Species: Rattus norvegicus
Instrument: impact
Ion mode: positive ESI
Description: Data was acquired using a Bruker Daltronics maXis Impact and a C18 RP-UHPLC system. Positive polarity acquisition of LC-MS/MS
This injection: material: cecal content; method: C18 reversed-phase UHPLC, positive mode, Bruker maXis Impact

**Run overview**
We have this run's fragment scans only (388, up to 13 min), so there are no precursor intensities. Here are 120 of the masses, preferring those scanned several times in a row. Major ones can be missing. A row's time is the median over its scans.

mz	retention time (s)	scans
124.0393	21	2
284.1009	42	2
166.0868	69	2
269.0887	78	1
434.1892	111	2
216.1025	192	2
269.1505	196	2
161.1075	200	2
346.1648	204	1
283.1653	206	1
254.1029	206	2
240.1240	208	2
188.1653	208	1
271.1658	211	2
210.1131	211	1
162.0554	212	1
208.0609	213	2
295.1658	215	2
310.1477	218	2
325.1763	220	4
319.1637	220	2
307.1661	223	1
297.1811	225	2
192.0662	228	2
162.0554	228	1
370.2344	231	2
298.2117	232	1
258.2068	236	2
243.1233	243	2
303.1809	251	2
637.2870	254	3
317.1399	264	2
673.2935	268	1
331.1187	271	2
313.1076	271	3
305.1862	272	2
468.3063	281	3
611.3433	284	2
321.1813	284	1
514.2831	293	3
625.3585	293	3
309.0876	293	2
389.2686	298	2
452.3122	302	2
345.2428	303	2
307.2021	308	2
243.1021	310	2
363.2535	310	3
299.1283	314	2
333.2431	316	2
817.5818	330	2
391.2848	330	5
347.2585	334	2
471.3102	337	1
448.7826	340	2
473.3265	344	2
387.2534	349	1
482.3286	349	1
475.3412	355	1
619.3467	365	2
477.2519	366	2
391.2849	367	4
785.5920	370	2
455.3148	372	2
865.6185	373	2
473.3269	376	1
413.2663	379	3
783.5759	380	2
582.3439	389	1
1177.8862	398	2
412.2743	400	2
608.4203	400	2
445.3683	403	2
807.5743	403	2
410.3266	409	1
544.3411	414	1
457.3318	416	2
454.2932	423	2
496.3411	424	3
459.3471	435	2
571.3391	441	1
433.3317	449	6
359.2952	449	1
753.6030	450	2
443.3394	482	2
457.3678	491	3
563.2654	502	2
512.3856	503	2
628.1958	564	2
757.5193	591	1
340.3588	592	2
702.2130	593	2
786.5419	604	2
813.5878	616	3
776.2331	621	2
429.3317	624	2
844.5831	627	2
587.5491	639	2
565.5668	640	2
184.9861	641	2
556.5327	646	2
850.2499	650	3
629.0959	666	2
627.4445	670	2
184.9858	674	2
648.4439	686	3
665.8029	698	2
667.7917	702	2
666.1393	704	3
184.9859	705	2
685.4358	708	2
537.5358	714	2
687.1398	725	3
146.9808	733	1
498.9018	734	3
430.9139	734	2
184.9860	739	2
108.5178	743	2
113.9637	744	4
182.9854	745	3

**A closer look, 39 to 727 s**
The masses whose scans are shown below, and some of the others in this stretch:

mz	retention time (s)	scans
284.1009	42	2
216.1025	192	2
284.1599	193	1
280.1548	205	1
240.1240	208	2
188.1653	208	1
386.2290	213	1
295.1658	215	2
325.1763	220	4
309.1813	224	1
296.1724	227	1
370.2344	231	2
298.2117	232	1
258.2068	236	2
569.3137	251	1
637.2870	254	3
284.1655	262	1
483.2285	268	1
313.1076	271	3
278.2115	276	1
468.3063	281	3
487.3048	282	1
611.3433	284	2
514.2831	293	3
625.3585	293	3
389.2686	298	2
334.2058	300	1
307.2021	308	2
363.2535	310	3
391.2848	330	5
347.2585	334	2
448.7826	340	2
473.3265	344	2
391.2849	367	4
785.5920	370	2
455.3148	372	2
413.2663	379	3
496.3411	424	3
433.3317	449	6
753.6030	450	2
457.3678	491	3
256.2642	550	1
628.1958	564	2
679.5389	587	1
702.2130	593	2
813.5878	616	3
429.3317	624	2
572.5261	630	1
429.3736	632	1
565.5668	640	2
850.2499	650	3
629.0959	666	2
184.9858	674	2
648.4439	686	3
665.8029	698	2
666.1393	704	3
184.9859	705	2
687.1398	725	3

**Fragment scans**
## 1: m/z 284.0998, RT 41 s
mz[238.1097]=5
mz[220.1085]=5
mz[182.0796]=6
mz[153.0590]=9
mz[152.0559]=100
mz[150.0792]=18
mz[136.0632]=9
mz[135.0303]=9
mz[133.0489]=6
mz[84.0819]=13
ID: [M+H]+ of C10H13N5O5; a weak lead is Guanosine, Nc1nc2c(ncn2C2OC(CO)C(O)C2O)c(=O)[nH]1 or something close to it. Estimated probability 0.57.
Chance of each structure for C10H13N5O5 [M+H]+:
  0.15 Guanosine, Nc1nc2c(ncn2C2OC(CO)C(O)C2O)c(=O)[nH]1
  0.85 something else
Peak formulas, by exact mass:
  m/z 150.0792 C8H10N2O+•
  m/z 135.0303 C5H3N4O+
  m/z 133.0489 C5H9O4+

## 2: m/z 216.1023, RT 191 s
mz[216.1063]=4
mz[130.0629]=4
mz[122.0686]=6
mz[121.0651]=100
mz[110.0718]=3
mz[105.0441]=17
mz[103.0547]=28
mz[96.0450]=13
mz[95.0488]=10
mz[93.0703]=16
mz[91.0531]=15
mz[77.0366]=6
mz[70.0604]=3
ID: Likely formula C13H13NO2 ([M+H]+, ion C13H14NO2+). Estimated probability 0.71.
Peak formulas, by exact mass:
  m/z 121.0651 C8H9O+ (loss of C5H5NO)
  m/z 103.0547 C8H7+
  m/z 96.0450 C5H6NO+
  m/z 95.0488 C6H7O+
  m/z 93.0703 C7H9+

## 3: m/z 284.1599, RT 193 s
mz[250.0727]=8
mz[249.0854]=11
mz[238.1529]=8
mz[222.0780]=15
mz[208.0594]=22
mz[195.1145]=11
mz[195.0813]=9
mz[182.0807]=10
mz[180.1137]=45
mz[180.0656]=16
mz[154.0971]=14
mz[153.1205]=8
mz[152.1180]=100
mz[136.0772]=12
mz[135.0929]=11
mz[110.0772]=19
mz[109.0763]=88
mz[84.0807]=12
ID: Precursor loses C5H8O4 to 152.1180. Fragments with one fitting formula: 154.0971 C7H12N3O+, 152.1180 C8H14N3+, 109.0763 C6H9N2+, 84.0807 C5H10N+. Tentative formulas, best first: C13H22N3O4+ 0.47.

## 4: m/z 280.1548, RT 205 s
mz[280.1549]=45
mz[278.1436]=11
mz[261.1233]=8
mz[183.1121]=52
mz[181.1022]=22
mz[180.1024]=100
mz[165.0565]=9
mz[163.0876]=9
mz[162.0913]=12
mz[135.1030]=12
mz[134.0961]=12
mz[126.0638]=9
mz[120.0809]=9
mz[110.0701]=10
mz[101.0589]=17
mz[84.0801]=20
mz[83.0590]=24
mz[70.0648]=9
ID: Ion formula probably C15H22NO4+. Estimated probability 0.87.
Peak formulas, by exact mass:
  m/z 280.1549 precursor
  m/z 181.1022 C14H13+
  m/z 180.1024 C10H14NO2+
  m/z 162.0913 C10H12NO+
  m/z 134.0961 C9H12N+
  m/z 120.0809 C8H10N+
  m/z 101.0589 C5H9O2+
  m/z 84.0801 C5H10N+
  m/z 70.0648 C4H8N+

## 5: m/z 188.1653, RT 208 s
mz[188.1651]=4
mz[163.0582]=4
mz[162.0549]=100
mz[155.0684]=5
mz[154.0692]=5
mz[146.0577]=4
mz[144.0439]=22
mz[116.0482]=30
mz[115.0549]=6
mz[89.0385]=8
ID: Unassigned.

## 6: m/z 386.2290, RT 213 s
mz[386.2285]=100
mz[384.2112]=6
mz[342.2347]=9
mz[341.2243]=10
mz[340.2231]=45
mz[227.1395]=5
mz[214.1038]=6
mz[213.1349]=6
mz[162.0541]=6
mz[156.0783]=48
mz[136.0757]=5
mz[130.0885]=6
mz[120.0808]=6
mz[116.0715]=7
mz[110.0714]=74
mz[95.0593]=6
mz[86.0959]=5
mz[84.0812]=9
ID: Ion formula probably C18H32N3O6+. Estimated probability 0.68.
Peak formulas, by exact mass:
  m/z 386.2285 precursor
  m/z 340.2231 C17H30N3O4+ (loss of CH2O2)
  m/z 227.1395 C11H19N2O3+
  m/z 214.1038 C5H16N3O6+
  m/z 162.0541 C9H8NO2+
  m/z 136.0757 C8H10NO+
  m/z 120.0808 C8H10N+
  m/z 116.0715 C5H10NO2+
  m/z 110.0714 C5H8N3+
  m/z 86.0959 C5H12N+
  m/z 84.0812 C5H10N+

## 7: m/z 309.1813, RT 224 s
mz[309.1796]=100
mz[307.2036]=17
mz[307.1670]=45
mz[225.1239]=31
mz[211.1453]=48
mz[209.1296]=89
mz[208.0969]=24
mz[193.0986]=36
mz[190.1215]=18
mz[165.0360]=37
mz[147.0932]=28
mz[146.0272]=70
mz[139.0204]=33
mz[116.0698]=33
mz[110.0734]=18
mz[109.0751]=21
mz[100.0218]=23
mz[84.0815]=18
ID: Fragments with one fitting formula: 116.0698 C5H10NO2+, 84.0815 C5H10N+. Commonly read as 84.0815 (lysine or pipecolate immonium), though other structures fit.

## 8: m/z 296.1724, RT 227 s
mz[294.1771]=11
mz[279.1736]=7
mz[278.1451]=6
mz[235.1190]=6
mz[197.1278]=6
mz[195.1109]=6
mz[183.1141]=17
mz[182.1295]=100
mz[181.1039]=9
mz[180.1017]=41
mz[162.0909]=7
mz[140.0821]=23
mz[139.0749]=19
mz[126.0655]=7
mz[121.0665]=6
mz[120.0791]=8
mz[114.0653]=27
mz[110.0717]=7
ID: Fragments with one fitting formula: 126.0655 C5H8N3O+. Tentative formulas, best first: C13H22N5O3+ 0.16.

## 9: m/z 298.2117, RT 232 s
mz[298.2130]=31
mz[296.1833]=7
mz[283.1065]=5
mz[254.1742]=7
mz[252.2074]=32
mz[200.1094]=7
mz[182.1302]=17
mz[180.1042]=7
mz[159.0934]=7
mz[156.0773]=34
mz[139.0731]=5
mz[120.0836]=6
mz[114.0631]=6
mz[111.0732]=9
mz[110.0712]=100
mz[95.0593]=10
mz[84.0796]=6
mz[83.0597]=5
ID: Likely formula C15H27N3O3 ([M+H]+, ion C15H28N3O3+). Estimated probability 0.76.
Peak formulas, by exact mass:
  m/z 298.2130 precursor
  m/z 254.1742 C14H24NO3+ (loss of CH4N2)
  m/z 252.2074 C14H26N3O+ (loss of CH2O2)
  m/z 156.0773 C6H10N3O2+
  m/z 110.0712 C5H8N3+
  m/z 83.0597 C4H7N2+

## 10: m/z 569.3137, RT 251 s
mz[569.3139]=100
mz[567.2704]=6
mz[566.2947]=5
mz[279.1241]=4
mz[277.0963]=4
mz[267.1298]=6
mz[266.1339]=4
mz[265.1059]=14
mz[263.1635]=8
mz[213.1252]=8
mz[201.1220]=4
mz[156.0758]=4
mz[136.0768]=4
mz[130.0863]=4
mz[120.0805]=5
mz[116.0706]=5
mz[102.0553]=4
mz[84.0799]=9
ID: Fragments with one fitting formula: 120.0805 C8H10N+, 116.0706 C5H10NO2+, 102.0553 C4H8NO2+. Commonly read as 120.0805 (phenylalanine immonium), though other structures fit.

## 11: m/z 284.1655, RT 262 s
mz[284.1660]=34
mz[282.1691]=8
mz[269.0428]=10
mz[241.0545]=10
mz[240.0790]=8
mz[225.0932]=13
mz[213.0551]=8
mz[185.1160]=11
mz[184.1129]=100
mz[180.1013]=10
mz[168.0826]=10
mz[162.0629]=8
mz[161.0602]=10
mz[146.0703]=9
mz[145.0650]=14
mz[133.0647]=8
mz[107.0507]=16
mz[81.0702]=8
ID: Fragments with one fitting formula: 81.0702 C6H9+. Tentative formulas, best first: C18H22NO2+ 0.49.

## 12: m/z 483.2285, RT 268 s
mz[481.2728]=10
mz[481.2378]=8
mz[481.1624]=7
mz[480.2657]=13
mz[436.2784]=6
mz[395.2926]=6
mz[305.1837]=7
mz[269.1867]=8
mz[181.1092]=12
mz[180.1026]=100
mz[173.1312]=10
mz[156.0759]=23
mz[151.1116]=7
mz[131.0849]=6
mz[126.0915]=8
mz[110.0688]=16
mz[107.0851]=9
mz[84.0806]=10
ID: Fragments with one fitting formula: 131.0849 C10H11+, 107.0851 C8H11+, 84.0806 C5H10N+.

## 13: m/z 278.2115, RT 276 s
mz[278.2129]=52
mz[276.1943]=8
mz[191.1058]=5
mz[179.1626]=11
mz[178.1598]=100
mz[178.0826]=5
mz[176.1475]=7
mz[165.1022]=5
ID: Tentative formulas, best first: C17H28NO2+ 0.48.

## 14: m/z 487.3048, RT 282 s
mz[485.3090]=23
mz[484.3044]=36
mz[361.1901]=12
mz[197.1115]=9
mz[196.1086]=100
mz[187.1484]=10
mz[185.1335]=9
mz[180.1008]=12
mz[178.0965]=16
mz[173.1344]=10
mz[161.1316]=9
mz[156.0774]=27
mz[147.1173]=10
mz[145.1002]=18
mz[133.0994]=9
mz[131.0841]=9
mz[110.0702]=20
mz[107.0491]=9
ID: Fragments with one fitting formula: 147.1173 C11H15+.

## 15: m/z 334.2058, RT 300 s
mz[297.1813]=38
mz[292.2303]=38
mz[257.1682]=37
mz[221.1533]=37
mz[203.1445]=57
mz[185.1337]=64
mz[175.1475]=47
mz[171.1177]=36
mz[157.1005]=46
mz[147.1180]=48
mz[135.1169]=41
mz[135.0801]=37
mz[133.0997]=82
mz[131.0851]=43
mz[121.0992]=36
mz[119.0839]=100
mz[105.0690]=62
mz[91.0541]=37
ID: Fragments with one fitting formula: 171.1177 C13H15+, 135.1169 C10H15+, 131.0851 C10H11+, 91.0541 C7H7+. Commonly read as 91.0541 (benzyl or tropylium), though other structures fit.

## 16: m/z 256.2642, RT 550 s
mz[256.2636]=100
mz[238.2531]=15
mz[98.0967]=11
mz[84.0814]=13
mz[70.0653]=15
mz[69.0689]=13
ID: Likely formula C16H33NO ([M+H]+, ion C16H34NO+). Estimated probability 0.98.
Peak formulas, by exact mass:
  m/z 256.2636 precursor
  m/z 238.2531 C16H32N+ (loss of H2O)
  m/z 98.0967 C6H12N+
  m/z 84.0814 C5H10N+
  m/z 70.0653 C4H8N+

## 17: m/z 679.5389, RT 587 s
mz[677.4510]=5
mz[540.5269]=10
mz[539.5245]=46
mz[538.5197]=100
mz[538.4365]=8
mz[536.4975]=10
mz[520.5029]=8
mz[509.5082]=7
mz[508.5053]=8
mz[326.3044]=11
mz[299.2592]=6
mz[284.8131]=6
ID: Lipid PE-Cer 34:0;O3 (C36H75N2O7P, [M+H]+); chains and positions are not fixed. Estimated probability 0.93.
Peak formulas, by exact mass:
  m/z 538.5197 C34H68NO3+
  m/z 326.3044 C20H40NO2+
  m/z 299.2592 C18H35O3+

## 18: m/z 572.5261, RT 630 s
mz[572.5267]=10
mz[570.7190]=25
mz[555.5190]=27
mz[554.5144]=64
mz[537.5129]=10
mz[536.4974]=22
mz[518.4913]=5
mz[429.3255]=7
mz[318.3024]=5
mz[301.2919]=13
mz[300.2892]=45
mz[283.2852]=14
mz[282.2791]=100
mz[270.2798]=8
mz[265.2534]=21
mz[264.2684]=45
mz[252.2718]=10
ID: Likely formula C34H69NO5 ([M+H]+, ion C34H70NO5+). Estimated probability 0.99.
Peak formulas, by exact mass:
  m/z 572.5267 precursor
  m/z 554.5144 C34H68NO4+ (loss of H2O)
  m/z 518.4913 C34H64NO2+ (loss of 3 H2O)
  m/z 318.3024 C18H40NO3+
  m/z 300.2892 C18H38NO2+
  m/z 282.2791 C18H36NO+
  m/z 270.2798 C17H36NO+
  m/z 265.2534 C18H33O+
  m/z 264.2684 C18H34N+

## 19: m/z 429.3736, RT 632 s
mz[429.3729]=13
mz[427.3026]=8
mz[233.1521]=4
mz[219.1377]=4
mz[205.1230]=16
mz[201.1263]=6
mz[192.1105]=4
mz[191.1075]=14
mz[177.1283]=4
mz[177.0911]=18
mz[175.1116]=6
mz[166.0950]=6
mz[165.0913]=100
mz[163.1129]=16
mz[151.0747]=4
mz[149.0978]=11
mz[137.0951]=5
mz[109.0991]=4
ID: Composition C29H49O2+; not identified further. Estimated probability 0.98. Class: Prenol lipids.
Chance of each structure for C29H48O2 [M+H]+:
  0.26 Cc1c(C)c2c(c(C)c1O)CCC(C)(C=CCC(C)CCCC(C)CCCC(C)C)O2
  0.74 something else
Peak formulas, by exact mass:
  m/z 429.3729 precursor
  m/z 219.1377 C14H19O2+
  m/z 205.1230 C13H17O2+
  m/z 191.1075 C12H15O2+
  m/z 177.0911 C11H13O2+
  m/z 175.1116 C12H15O+
  m/z 165.0913 C10H13O2+
  m/z 151.0747 C9H11O2+

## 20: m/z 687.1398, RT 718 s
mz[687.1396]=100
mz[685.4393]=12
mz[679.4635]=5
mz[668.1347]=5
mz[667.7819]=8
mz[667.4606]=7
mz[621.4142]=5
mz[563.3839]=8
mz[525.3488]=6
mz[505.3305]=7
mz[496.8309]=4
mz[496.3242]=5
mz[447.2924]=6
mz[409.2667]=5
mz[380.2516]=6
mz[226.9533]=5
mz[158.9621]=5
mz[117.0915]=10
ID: Fragments with one fitting formula: 117.0915 C6H13O2+.

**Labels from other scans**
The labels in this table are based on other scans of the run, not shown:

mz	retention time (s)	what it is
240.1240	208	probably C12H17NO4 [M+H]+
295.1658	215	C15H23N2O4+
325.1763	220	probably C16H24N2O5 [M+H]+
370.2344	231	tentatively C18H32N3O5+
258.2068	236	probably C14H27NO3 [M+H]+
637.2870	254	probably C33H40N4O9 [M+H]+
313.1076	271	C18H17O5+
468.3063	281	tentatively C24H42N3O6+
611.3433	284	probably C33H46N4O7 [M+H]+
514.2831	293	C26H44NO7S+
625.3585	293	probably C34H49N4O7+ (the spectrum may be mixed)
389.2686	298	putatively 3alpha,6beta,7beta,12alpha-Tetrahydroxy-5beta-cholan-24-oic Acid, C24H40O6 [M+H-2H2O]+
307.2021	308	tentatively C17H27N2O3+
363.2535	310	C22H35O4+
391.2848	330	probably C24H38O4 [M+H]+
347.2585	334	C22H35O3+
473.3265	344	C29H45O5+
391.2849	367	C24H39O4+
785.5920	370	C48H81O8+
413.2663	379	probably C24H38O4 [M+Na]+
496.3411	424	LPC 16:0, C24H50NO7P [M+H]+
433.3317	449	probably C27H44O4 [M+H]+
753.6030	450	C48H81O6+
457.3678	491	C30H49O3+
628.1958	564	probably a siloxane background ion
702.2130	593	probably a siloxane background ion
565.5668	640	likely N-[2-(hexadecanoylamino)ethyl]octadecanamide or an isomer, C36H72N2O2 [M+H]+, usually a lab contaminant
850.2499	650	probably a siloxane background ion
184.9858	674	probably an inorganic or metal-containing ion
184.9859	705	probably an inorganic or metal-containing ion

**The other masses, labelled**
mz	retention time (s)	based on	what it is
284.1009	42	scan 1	tentatively Guanosine or an isomer, C10H13N5O5 [M+H]+
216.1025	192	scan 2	probably C13H13NO2 [M+H]+
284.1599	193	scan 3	no label
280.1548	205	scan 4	tentatively C15H22NO4+
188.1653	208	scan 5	no label
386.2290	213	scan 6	tentatively C18H32N3O6+
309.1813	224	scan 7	no label
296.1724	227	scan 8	no label
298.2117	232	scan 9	probably C15H27N3O3 [M+H]+
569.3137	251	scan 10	no label
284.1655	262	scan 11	no label
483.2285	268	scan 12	no label
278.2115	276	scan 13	no label
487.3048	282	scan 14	no label
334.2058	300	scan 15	no label
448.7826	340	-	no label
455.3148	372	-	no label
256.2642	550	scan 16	probably C16H33NO [M+H]+
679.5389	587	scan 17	PE-Cer 34:0;O3, C36H75N2O7P [M+H]+
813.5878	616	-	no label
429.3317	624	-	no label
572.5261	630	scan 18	probably C34H69NO5 [M+H]+
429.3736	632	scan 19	C29H49O2+
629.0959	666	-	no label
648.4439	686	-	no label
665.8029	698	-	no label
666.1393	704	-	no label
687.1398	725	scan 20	no label